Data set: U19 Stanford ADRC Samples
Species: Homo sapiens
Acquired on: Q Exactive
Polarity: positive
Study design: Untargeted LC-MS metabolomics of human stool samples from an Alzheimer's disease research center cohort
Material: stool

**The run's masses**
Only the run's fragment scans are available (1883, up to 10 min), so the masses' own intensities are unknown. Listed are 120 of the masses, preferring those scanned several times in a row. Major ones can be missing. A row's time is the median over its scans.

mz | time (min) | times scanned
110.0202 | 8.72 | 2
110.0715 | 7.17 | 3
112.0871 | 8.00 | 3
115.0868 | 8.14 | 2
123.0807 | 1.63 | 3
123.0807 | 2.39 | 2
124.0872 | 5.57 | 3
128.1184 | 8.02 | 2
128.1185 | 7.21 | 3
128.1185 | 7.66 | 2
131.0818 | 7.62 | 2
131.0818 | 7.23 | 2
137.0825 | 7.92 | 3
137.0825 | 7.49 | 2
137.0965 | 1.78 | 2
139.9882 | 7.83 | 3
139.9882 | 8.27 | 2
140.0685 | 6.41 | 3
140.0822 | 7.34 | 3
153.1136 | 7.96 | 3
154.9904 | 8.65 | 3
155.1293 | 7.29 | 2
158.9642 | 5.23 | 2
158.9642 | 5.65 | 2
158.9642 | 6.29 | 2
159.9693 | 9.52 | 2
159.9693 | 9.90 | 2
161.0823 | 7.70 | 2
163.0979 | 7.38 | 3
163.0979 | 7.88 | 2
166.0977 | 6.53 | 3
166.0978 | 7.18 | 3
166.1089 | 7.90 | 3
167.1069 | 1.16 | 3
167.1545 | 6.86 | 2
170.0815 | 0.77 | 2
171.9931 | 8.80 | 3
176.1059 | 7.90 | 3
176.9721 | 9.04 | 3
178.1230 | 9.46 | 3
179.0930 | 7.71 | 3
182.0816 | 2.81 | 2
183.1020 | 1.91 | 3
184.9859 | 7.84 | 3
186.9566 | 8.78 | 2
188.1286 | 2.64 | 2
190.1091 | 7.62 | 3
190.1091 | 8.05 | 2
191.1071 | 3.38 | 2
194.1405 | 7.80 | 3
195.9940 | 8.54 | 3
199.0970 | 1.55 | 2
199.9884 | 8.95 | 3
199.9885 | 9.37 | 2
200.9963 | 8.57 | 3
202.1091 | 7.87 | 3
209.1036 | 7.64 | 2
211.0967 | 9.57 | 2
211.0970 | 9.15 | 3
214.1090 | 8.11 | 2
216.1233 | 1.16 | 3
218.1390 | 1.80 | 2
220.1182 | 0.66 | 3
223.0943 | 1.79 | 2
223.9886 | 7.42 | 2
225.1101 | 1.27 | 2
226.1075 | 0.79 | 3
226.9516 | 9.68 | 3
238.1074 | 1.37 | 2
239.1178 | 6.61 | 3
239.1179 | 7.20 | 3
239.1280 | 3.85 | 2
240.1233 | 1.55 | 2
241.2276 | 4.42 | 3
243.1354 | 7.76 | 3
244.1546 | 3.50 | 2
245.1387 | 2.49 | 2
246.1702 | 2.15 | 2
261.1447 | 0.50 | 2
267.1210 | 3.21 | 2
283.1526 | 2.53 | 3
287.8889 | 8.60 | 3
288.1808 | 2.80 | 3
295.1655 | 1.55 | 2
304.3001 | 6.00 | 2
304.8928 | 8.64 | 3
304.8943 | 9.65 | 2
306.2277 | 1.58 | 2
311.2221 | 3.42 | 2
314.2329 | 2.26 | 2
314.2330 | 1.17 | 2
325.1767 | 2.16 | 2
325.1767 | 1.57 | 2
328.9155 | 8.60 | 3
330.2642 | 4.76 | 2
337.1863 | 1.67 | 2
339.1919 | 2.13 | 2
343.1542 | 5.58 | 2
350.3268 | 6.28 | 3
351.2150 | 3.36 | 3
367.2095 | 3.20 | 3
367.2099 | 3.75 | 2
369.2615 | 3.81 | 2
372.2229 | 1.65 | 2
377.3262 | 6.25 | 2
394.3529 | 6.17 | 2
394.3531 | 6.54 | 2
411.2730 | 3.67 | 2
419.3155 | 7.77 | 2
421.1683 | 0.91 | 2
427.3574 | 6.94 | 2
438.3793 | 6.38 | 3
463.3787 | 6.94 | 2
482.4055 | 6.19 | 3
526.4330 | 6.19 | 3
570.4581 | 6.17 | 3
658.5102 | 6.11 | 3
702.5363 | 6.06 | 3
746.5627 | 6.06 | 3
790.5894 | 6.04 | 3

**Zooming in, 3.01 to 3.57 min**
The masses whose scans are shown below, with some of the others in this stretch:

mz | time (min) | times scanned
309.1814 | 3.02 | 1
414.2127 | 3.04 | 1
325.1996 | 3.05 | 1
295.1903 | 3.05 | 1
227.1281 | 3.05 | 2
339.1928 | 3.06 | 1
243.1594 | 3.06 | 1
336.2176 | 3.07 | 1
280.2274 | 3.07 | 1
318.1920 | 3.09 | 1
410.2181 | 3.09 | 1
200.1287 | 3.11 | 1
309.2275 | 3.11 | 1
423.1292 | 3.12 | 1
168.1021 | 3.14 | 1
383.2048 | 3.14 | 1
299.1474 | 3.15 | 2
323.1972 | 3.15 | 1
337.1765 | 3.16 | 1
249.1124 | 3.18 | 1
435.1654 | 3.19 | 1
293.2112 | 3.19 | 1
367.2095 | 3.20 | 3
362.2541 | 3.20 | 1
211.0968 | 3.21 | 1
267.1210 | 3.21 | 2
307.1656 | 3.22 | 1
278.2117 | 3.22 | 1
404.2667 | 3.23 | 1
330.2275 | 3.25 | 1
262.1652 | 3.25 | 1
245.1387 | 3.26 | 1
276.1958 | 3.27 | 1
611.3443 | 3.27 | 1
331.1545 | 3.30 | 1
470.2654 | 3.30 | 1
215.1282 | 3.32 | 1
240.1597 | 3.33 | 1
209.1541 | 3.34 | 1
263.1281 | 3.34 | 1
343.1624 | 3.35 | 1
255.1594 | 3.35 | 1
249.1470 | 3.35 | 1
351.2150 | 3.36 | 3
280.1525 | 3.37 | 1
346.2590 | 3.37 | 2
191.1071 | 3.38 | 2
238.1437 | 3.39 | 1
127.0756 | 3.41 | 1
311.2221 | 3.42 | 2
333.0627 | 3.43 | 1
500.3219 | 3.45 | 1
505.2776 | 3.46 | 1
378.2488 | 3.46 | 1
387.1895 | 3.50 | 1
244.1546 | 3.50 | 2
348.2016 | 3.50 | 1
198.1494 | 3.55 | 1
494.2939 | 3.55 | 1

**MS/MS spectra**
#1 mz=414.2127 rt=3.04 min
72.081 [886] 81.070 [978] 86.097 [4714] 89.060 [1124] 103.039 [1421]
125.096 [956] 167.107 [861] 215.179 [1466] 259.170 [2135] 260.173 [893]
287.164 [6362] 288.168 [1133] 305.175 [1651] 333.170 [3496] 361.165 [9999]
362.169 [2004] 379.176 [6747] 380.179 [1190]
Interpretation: The ion is C20H32NO8+.
Peak formulas, by exact mass: 379.176: C20H27O7+ loss of H2O + NH3; 361.165: C20H25O6+ loss of 2 H2O + NH3; 333.170: C19H25O5+; 305.175: C18H25O4+ loss of C2H7NO4; 287.164: C18H23O3+; 259.170: C17H23O2+ loss of C3H9NO6; 215.179: C16H23+ loss of C4H9NO8; 167.107: C10H15O2+; 125.096: C8H13O+; 103.039: C4H7O3+; 89.060: C4H9O2+; 81.070: C6H9+

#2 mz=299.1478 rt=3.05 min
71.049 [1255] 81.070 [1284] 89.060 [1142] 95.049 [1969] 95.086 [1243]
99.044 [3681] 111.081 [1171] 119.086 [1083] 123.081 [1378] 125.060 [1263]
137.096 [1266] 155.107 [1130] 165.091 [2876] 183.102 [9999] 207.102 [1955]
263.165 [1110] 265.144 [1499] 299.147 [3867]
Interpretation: Ion C15H23O6+, likely [M+H]+ of C15H22O6; structure open.
Peak formulas, by exact mass: 299.147: C15H23O6+ precursor; 207.102: C12H15O3+ loss of C3H8O3; 183.102: C10H15O3+ loss of C5H8O3; 165.091: C10H13O2+ loss of C5H10O4; 155.107: C9H15O2+ loss of C6H8O4; 137.096: C9H13O+ loss of C6H10O5; 125.060: C7H9O2+ loss of C8H14O4; 123.081: C8H11O+ loss of C7H12O5; 119.086: C9H11+ loss of C6H12O6; 111.081: C7H11O+ loss of C8H12O5; 99.044: C5H7O2+; 95.086: C7H11+; 95.049: C6H7O+; 89.060: C4H9O2+; 81.070: C6H9+; 71.049: C4H7O+

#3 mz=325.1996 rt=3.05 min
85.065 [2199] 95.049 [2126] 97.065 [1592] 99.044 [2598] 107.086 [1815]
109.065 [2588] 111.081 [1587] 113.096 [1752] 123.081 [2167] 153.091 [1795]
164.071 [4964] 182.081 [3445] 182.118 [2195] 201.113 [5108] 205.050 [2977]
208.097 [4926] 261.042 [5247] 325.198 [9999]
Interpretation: Small ions: 123.081 C8H11O+, 113.096 C7H13O+, 111.081 C7H11O+, 109.065 C7H9O+, 107.086 C8H11+, 99.044 C5H7O2+, 97.065 C6H9O+, 95.049 C6H7O+, 85.065 C5H9O+.

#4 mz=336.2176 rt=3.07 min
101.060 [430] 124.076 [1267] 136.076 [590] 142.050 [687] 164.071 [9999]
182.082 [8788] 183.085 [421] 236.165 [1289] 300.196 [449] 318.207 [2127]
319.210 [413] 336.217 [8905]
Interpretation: The ion is C19H30NO4+.
Peak formulas, by exact mass: 336.217: C19H30NO4+ precursor; 318.207: C19H28NO3+ loss of H2O; 300.196: C19H26NO2+ loss of 2 H2O; 236.165: C14H22NO2+ loss of C5H8O2; 182.082: C9H12NO3+ loss of C10H18O; 164.071: C9H10NO2+ loss of C10H20O2; 142.050: C6H8NO3+ loss of C13H22O; 136.076: C8H10NO+; 124.076: C7H10NO+; 101.060: C5H9O2+

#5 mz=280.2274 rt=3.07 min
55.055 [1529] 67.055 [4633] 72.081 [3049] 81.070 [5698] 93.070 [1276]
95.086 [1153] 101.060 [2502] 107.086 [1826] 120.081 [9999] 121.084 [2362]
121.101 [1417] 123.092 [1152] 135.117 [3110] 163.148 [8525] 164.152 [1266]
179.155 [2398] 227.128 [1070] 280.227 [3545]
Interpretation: The ion is C17H30NO2+.
Structure candidates for C17H29NO2 [M+H]+, most likely first: 40% 2-[1-(1-adamantyl)ethylamino]-3-methylbutanoic acid, CC(C)C(NC(C)C12CC3CC(CC(C3)C1)C2)C(=O)O; 14% 2-[1-(1-adamantyl)ethylamino]pentanoic acid, CCCC(NC(C)C12CC3CC(CC(C3)C1)C2)C(=O)O; 46% something else
Peak formulas, by exact mass: 280.227: C17H30NO2+ precursor; 163.148: C12H19+ loss of C5H11NO2; 135.117: C10H15+ loss of C7H15NO2; 121.101: C9H13+ loss of C8H17NO2; 120.081: C8H10N+ loss of C9H20O2; 107.086: C8H11+ loss of C9H19NO2; 101.060: C5H9O2+ loss of C12H21N; 95.086: C7H11+ loss of C10H19NO2; 93.070: C7H9+ loss of C10H21NO2; 81.070: C6H9+ loss of C11H21NO2; 72.081: C4H10N+; 67.055: C5H7+; 55.055: C4H7+

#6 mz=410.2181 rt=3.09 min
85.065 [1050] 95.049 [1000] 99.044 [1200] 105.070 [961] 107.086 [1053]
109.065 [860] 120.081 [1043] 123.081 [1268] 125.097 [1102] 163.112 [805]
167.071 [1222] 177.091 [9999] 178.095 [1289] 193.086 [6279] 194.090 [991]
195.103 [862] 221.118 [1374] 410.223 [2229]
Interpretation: Best ion formula, uncertain: C21H32NO7+.
Peak formulas, by exact mass: 221.118: C13H17O3+ loss of C8H15NO4; 195.103: C11H15O3+; 193.086: C11H13O3+; 177.091: C11H13O2+; 167.071: C9H11O3+; 163.112: C11H15O+; 125.097: C8H13O+; 123.081: C8H11O+; 120.081: C8H10N+; 109.065: C7H9O+; 107.086: C8H11+; 105.070: C8H9+; 99.044: C5H7O2+; 95.049: C6H7O+; 85.065: C5H9O+

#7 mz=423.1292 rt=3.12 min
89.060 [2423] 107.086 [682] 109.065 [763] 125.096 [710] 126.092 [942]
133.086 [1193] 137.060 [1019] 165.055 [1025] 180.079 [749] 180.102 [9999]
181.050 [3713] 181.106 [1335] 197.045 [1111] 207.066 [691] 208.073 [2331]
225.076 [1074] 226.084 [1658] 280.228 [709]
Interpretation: Ion C20H23O10+, likely [M+H]+ of C20H22O10; structure open. A better scan would help confirm this.
Structure candidates for C20H22O10 [M+H]+, most likely first: 42% COc1cc(C(=O)C(CO)Oc2c(OC)cc(C(=O)O)cc2OC)cc(OC)c1O; 58% something else
Peak formulas, by exact mass: 226.084: C11H14O5+•; 225.076: C11H13O5+ loss of C9H10O5; 208.073: C11H12O4+•; 207.066: C11H11O4+; 197.045: C9H9O5+; 181.050: C9H9O4+; 165.055: C9H9O3+; 137.060: C8H9O2+; 133.086: C6H13O3+; 125.096: C8H13O+; 109.065: C7H9O+; 107.086: C8H11+; 89.060: C4H9O2+

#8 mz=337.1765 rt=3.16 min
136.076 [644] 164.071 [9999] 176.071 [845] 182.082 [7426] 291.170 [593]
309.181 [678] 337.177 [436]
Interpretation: Best ion formula, uncertain: C17H25N2O5+. Another ion of the same compound would help confirm this.
Peak formulas, by exact mass: 337.177: C17H25N2O5+ precursor; 309.181: C16H25N2O4+ loss of CO; 291.170: C16H23N2O3+ loss of CH2O2; 182.082: C9H12NO3+ loss of C8H13NO2; 176.071: C10H10NO2+ loss of C7H15NO3; 164.071: C9H10NO2+ loss of C8H15NO3; 136.076: C8H10NO+

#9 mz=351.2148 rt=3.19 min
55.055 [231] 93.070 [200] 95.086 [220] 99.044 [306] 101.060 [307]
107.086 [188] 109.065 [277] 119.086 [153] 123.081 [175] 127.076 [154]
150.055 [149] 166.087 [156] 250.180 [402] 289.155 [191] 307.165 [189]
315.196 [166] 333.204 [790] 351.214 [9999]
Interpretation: Neutral losses: H2O to 333.204. Small ions: 127.076 C7H11O2+, 123.081 C8H11O+, 119.086 C9H11+, 109.065 C7H9O+, 107.086 C8H11+, 101.060 C5H9O2+, 99.044 C5H7O2+, 95.086 C7H11+, 93.070 C7H9+, 55.055 C4H7+.

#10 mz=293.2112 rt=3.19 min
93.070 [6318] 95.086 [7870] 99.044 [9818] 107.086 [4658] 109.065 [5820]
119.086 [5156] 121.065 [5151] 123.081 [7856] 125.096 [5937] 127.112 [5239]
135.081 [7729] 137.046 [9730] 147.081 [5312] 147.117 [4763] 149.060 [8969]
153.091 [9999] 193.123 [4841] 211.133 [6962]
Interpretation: Ion C18H29O3+, likely [M+H]+ of C18H28O3; structure open.
Peak formulas, by exact mass: 211.133: C12H19O3+ loss of C6H10; 193.123: C12H17O2+ loss of C6H12O; 153.091: C9H13O2+ loss of C9H16O; 149.060: C9H9O2+ loss of C9H20O; 147.117: C11H15+ loss of C7H14O3; 147.081: C10H11O+ loss of C8H18O2; 135.081: C9H11O+ loss of C9H18O2; 127.112: C8H15O+ loss of C10H14O2; 125.096: C8H13O+ loss of C10H16O2; 123.081: C8H11O+ loss of C10H18O2; 121.065: C8H9O+ loss of C10H20O2; 119.086: C9H11+ loss of C9H18O3; 109.065: C7H9O+ loss of C11H20O2; 107.086: C8H11+ loss of C10H18O3; 99.044: C5H7O2+ loss of C13H22O; 95.086: C7H11+ loss of C11H18O3; 93.070: C7H9+

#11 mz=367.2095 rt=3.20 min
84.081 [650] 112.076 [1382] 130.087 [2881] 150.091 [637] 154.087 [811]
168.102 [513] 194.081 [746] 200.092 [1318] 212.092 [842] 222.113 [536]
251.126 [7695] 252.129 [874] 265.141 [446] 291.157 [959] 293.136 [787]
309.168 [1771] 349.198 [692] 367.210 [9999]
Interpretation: Best ion formula, uncertain: C18H32NaO6+. A better scan would help confirm this.
Peak formulas, by exact mass: 367.210: C18H32NaO6+ precursor; 349.198: C18H30NaO5+ loss of H2O; 309.168: C15H26NaO5+ loss of C3H6O; 293.136: C14H22NaO5+ loss of C4H10O; 291.157: C15H24NaO4+ loss of C3H8O2; 265.141: C13H22NaO4+ loss of C5H10O2; 251.126: C12H20NaO4+ loss of C6H12O2

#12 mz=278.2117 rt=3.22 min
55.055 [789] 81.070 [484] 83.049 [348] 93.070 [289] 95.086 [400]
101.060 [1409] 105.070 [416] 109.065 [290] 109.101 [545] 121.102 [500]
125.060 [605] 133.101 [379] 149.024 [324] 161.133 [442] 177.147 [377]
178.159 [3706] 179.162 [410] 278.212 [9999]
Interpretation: The ion is C17H28NO2+.
Peak formulas, by exact mass: 278.212: C17H28NO2+ precursor; 178.159: C12H20N+ loss of C5H8O2; 161.133: C12H17+ loss of C5H11NO2; 133.101: C10H13+ loss of C7H15NO2; 125.060: C7H9O2+ loss of C10H19N; 121.102: C9H13+ loss of C8H15NO2; 109.101: C8H13+ loss of C9H15NO2; 109.065: C7H9O+ loss of C10H19NO; 105.070: C8H9+ loss of C9H19NO2; 101.060: C5H9O2+ loss of C12H19N; 95.086: C7H11+ loss of C10H17NO2; 93.070: C7H9+ loss of C10H19NO2; 83.049: C5H7O+ loss of C12H21NO; 81.070: C6H9+ loss of C11H19NO2; 55.055: C4H7+

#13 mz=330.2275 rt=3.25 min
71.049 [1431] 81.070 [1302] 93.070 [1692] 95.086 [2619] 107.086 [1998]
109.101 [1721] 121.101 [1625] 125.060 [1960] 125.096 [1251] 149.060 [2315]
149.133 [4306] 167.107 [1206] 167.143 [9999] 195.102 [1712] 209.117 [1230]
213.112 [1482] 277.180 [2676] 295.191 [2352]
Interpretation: Ion C17H32NO5+, likely [M+NH4]+ of C17H28O5; structure open.
Peak formulas, by exact mass: 295.191: C17H27O4+ loss of H2O + NH3; 277.180: C17H25O3+ loss of 2 H2O + NH3; 213.112: C11H17O4+ loss of C6H15NO; 167.143: C11H19O+ loss of C6H13NO4; 167.107: C10H15O2+ loss of C7H17NO3; 149.133: C11H17+ loss of C6H15NO5; 149.060: C9H9O2+; 125.096: C8H13O+; 125.060: C7H9O2+; 121.101: C9H13+; 109.101: C8H13+; 107.086: C8H11+; 95.086: C7H11+; 93.070: C7H9+; 81.070: C6H9+; 71.049: C4H7O+

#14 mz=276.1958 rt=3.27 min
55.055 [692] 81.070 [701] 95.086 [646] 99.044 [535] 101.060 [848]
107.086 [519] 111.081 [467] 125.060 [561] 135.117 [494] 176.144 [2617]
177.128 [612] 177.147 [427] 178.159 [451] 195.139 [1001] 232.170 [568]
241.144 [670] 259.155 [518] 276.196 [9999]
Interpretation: Best ion formula, uncertain: C17H26NO2+.
Peak formulas, by exact mass: 276.196: C17H26NO2+ precursor; 232.170: C15H22NO+ loss of C2H4O; 195.139: C12H19O2+ loss of C5H7N; 178.159: C12H20N+ loss of C5H6O2; 177.128: C12H17O+ loss of C5H9NO; 176.144: C12H18N+ loss of C5H8O2; 135.117: C10H15+ loss of C7H11NO2; 125.060: C7H9O2+ loss of C10H17N; 111.081: C7H11O+ loss of C10H15NO; 107.086: C8H11+ loss of C9H15NO2; 101.060: C5H9O2+ loss of C12H17N; 99.044: C5H7O2+ loss of C12H19N; 95.086: C7H11+ loss of C10H15NO2; 81.070: C6H9+ loss of C11H17NO2; 55.055: C4H7+

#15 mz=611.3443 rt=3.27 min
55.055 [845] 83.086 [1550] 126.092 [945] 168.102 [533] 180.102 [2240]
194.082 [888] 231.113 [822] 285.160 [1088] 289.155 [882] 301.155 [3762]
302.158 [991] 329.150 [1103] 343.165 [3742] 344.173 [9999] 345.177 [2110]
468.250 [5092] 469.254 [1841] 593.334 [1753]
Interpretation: Ion C33H47N4O7+, likely [M+H]+ of C33H46N4O7; structure open.
Peak formulas, by exact mass: 593.334: C33H45N4O6+ loss of H2O; 468.250: C26H34N3O5+ loss of C7H13NO2; 344.173: C19H24N2O4+•; 343.165: C19H23N2O4+; 329.150: C18H21N2O4+; 301.155: C17H21N2O3+; 289.155: C16H21N2O3+; 285.160: C17H21N2O2+; 231.113: C13H15N2O2+; 194.082: C10H12NO3+; 180.102: C10H14NO2+; 168.102: C9H14NO2+; 126.092: C7H12NO+; 83.086: C6H11+; 55.055: C4H7+

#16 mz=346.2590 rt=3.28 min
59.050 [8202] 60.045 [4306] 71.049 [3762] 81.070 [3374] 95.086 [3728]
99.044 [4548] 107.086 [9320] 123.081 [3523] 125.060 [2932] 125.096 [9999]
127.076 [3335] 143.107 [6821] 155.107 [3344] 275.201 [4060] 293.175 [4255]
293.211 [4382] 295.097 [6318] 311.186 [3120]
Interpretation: Best ion formula, uncertain: C18H36NO5+.
Peak formulas, by exact mass: 293.211: C18H29O3+ loss of 2 H2O + NH3; 275.201: C18H27O2+; 155.107: C9H15O2+ loss of C9H21NO3; 143.107: C8H15O2+; 127.076: C7H11O2+; 125.096: C8H13O+; 125.060: C7H9O2+; 123.081: C8H11O+; 107.086: C8H11+; 99.044: C5H7O2+; 95.086: C7H11+; 81.070: C6H9+; 71.049: C4H7O+; 59.050: C3H7O+

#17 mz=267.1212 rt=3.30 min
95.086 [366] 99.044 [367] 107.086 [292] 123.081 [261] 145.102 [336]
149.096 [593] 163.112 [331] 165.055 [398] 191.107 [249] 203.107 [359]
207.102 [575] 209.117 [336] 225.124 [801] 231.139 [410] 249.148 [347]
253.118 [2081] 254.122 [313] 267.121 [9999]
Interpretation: Ion C12H20NaO5+, likely [M+Na]+ of C12H20O5; structure open. A better scan would help confirm this.
Peak formulas, by exact mass: 267.121: C12H20NaO5+ precursor; 209.117: C12H17O3+; 207.102: C12H15O3+; 191.107: C12H15O2+; 165.055: C9H9O3+; 163.112: C11H15O+; 149.096: C10H13O+; 145.102: C11H13+; 123.081: C8H11O+ loss of C4H9NaO4; 107.086: C8H11+ loss of C4H9NaO5; 99.044: C5H7O2+ loss of C7H13NaO3; 95.086: C7H11+ loss of C5H9NaO5

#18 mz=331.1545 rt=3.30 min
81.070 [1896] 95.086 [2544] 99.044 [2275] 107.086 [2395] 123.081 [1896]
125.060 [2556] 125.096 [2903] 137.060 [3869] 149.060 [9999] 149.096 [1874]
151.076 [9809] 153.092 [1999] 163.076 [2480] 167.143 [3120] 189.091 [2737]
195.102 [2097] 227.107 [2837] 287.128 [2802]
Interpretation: The ion is C19H23O5+.
Peak formulas, by exact mass: 287.128: C17H19O4+ loss of C2H4O; 227.107: C15H15O2+ loss of C4H8O3; 195.102: C11H15O3+ loss of C8H8O2; 189.091: C12H13O2+ loss of C7H10O3; 167.143: C11H19O+ loss of C8H4O4; 163.076: C10H11O2+ loss of C9H12O3; 153.092: C9H13O2+ loss of C10H10O3; 151.076: C9H11O2+ loss of C10H12O3; 149.096: C10H13O+ loss of C9H10O4; 149.060: C9H9O2+ loss of C10H14O3; 137.060: C8H9O2+ loss of C11H14O3; 125.096: C8H13O+; 125.060: C7H9O2+; 123.081: C8H11O+; 107.086: C8H11+; 99.044: C5H7O2+; 95.086: C7H11+; 81.070: C6H9+

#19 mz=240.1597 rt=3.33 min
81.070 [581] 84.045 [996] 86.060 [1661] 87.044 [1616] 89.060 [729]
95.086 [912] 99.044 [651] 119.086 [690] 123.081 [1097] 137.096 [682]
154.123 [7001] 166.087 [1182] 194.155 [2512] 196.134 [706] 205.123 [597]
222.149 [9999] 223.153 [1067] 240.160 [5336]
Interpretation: Ion C13H22NO3+, likely [M+H]+ of C13H21NO3; structure open.
Peak formulas, by exact mass: 240.160: C13H22NO3+ precursor; 222.149: C13H20NO2+ loss of H2O; 205.123: C13H17O2+ loss of H2O + NH3; 196.134: C11H18NO2+ loss of C2H4O; 194.155: C12H20NO+ loss of CH2O2; 166.087: C9H12NO2+ loss of C4H10O; 154.123: C9H16NO+ loss of C4H6O2; 137.096: C9H13O+ loss of C4H9NO2; 123.081: C8H11O+ loss of C5H11NO2; 119.086: C9H11+ loss of C4H11NO3; 99.044: C5H7O2+ loss of C8H15NO; 95.086: C7H11+ loss of C6H11NO3; 87.044: C4H7O2+ loss of C9H15NO; 86.060: C4H8NO+ loss of C9H14O2; 84.045: C4H6NO+ loss of C9H16O2; 81.070: C6H9+ loss of C7H13NO3

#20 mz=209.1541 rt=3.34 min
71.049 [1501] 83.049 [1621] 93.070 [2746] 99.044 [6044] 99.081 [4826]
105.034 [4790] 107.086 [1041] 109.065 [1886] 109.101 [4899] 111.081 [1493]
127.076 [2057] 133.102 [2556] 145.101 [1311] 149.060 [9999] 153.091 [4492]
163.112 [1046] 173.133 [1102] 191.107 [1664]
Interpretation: Ion C13H21O2+, likely [M+H]+ of C13H20O2; structure open.
Peak formulas, by exact mass: 173.133: C13H17+ loss of 2 H2O; 163.112: C11H15O+ loss of C2H6O; 153.091: C9H13O2+ loss of C4H8; 145.101: C11H13+; 133.102: C10H13+ loss of C3H8O2; 127.076: C7H11O2+ loss of C6H10; 111.081: C7H11O+ loss of C6H10O; 109.101: C8H13+ loss of C5H8O2; 109.065: C7H9O+ loss of C6H12O; 107.086: C8H11+ loss of C5H10O2; 105.034: C7H5O+; 99.081: C6H11O+ loss of C7H10O; 99.044: C5H7O2+ loss of C8H14; 93.070: C7H9+ loss of C6H12O2; 83.049: C5H7O+ loss of C8H14O; 71.049: C4H7O+ loss of C9H14O

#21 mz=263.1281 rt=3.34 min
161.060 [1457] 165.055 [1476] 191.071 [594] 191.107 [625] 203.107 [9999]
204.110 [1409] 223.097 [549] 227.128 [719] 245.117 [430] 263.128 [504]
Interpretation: The ion is C15H19O4+.
Peak formulas, by exact mass: 263.128: C15H19O4+ precursor; 245.117: C15H17O3+ loss of H2O; 223.097: C12H15O4+ loss of C3H4; 203.107: C13H15O2+ loss of C2H4O2; 191.107: C12H15O2+ loss of C3H4O2; 191.071: C11H11O3+ loss of C4H8O; 165.055: C9H9O3+ loss of C6H10O; 161.060: C10H9O2+ loss of C5H10O2

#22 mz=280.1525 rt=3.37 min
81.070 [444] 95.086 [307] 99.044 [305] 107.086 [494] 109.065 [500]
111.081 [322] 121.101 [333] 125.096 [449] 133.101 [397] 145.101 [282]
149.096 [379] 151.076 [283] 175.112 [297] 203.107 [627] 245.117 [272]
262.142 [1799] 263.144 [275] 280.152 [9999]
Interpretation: Ion C13H23NNaO4+, likely [M+Na]+ of C13H23NO4; structure open. Another ion of the same compound would help confirm this.
Peak formulas, by exact mass: 280.152: C13H23NNaO4+ precursor; 262.142: C13H21NNaO3+ loss of H2O; 203.107: C13H15O2+; 175.112: C12H15O+; 151.076: C9H11O2+; 149.096: C10H13O+; 145.101: C11H13+; 133.101: C10H13+; 125.096: C8H13O+ loss of C5H10NNaO3; 121.101: C9H13+ loss of C4H10NNaO4; 111.081: C7H11O+ loss of C6H12NNaO3; 109.065: C7H9O+ loss of C6H14NNaO3; 107.086: C8H11+ loss of C5H12NNaO4; 99.044: C5H7O2+ loss of C8H16NNaO2; 95.086: C7H11+ loss of C6H12NNaO4; 81.070: C6H9+ loss of C7H14NNaO4

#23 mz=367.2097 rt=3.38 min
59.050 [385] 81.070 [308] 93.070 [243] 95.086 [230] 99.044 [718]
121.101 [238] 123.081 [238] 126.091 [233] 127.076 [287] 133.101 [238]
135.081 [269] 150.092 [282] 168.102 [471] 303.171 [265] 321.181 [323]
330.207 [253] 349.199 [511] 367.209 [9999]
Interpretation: Best ion formula, uncertain: C18H32NaO6+. A better scan would help confirm this.
Peak formulas, by exact mass: 367.209: C18H32NaO6+ precursor; 349.199: C18H30NaO5+ loss of H2O; 135.081: C9H11O+; 133.101: C10H13+; 127.076: C7H11O2+; 123.081: C8H11O+; 121.101: C9H13+; 99.044: C5H7O2+; 95.086: C7H11+; 93.070: C7H9+; 81.070: C6H9+; 59.050: C3H7O+

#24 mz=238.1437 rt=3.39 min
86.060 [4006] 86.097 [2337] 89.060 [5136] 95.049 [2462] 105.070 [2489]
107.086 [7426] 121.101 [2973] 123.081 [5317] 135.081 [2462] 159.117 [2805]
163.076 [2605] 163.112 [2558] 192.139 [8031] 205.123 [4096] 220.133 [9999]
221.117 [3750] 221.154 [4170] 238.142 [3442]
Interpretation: The ion is C13H20NO3+.
Peak formulas, by exact mass: 238.142: C13H20NO3+ precursor; 221.117: C13H17O3+ loss of NH3; 220.133: C13H18NO2+ loss of H2O; 192.139: C12H18NO+ loss of CH2O2; 163.112: C11H15O+ loss of C2H5NO2; 163.076: C10H11O2+ loss of C3H9NO; 159.117: C12H15+ loss of CH5NO3; 135.081: C9H11O+ loss of C4H9NO2; 123.081: C8H11O+ loss of C5H9NO2; 121.101: C9H13+ loss of C4H7NO3; 107.086: C8H11+ loss of C5H9NO3; 105.070: C8H9+ loss of C5H11NO3; 95.049: C6H7O+ loss of C7H13NO2; 86.097: C5H12N+ loss of C8H8O3; 86.060: C4H8NO+ loss of C9H12O2

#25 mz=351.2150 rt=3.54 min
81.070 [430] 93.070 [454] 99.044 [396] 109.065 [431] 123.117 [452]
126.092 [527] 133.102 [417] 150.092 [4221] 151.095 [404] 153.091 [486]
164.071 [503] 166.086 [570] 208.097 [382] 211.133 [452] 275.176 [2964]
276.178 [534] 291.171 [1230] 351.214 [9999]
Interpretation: Best ion formula, uncertain: C18H32NaO5+. A better scan would help confirm this.

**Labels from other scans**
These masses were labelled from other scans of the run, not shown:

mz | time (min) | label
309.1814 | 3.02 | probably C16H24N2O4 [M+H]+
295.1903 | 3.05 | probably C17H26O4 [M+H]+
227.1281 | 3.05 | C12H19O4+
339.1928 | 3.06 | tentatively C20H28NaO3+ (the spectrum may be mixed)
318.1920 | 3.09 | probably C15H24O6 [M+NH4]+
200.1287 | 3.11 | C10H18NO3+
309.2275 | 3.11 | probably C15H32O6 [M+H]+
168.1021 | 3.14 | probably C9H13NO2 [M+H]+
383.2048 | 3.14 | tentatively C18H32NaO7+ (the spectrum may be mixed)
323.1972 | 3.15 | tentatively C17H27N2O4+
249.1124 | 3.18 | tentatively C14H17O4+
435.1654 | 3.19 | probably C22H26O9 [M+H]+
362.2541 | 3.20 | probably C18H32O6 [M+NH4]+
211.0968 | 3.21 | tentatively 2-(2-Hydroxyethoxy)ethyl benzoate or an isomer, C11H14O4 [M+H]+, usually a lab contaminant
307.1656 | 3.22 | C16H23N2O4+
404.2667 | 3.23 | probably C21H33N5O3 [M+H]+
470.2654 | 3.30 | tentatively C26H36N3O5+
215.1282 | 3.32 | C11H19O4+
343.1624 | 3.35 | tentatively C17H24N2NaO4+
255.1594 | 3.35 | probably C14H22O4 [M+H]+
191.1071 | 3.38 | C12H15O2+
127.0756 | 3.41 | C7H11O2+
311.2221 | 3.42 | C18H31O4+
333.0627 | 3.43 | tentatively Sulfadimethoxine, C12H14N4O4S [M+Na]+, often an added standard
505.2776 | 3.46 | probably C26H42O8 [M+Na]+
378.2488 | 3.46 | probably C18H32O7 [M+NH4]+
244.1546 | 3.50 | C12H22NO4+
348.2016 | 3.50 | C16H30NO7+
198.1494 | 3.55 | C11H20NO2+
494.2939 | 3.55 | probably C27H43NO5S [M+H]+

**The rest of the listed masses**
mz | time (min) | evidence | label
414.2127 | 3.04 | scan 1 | C20H32NO8+
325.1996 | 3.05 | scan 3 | unlabelled
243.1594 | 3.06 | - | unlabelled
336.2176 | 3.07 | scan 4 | C19H30NO4+
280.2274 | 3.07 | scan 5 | C17H30NO2+
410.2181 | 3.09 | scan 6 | tentatively C21H32NO7+
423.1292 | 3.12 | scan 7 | probably C20H22O10 [M+H]+
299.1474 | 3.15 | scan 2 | probably C15H22O6 [M+H]+
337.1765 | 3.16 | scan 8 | tentatively C17H25N2O5+
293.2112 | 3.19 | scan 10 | probably C18H28O3 [M+H]+
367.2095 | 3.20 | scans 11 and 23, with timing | probably [M+Na]+ of the molecule that gives 362.2541 (C18H32O6)
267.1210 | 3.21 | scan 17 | probably C12H20O5 [M+Na]+
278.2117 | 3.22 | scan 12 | C17H28NO2+
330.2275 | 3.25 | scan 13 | probably C17H28O5 [M+NH4]+
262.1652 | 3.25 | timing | probably [M+NH4]+ of the molecule that gives 267.1210 (C12H20O5)
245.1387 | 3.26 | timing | probably [M+H]+ of the molecule that gives 267.1210 (C12H20O5)
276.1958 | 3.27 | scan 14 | tentatively C17H26NO2+
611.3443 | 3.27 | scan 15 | probably C33H46N4O7 [M+H]+
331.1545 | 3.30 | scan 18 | C19H23O5+
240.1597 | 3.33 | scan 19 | probably C13H21NO3 [M+H]+
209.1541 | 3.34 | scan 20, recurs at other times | probably C13H20O2 [M+H]+ (perhaps background, or a peak's tail)
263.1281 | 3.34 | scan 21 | C15H19O4+
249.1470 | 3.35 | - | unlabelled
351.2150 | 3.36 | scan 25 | tentatively C18H32NaO5+
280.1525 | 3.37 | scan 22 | probably C13H23NO4 [M+Na]+
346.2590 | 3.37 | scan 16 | tentatively C18H36NO5+
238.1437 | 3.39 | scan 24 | C13H20NO3+
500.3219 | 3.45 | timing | probably [M+NH4]+ of the molecule that gives 505.2776 (C26H42O8)
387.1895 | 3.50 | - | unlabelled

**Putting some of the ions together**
- At 3.20 min, 2 masses probably come from one molecule, C18H32O6: 362.2541 [M+NH4]+ and 367.2095 [M+Na]+.
- At 3.21 min, 3 masses probably come from one molecule, C12H20O5: 267.1210 [M+Na]+, 245.1387 [M+H]+ and 262.1652 [M+NH4]+.
- At 3.46 min, 2 masses probably come from one molecule, C26H42O8: 505.2776 [M+Na]+ and 500.3219 [M+NH4]+.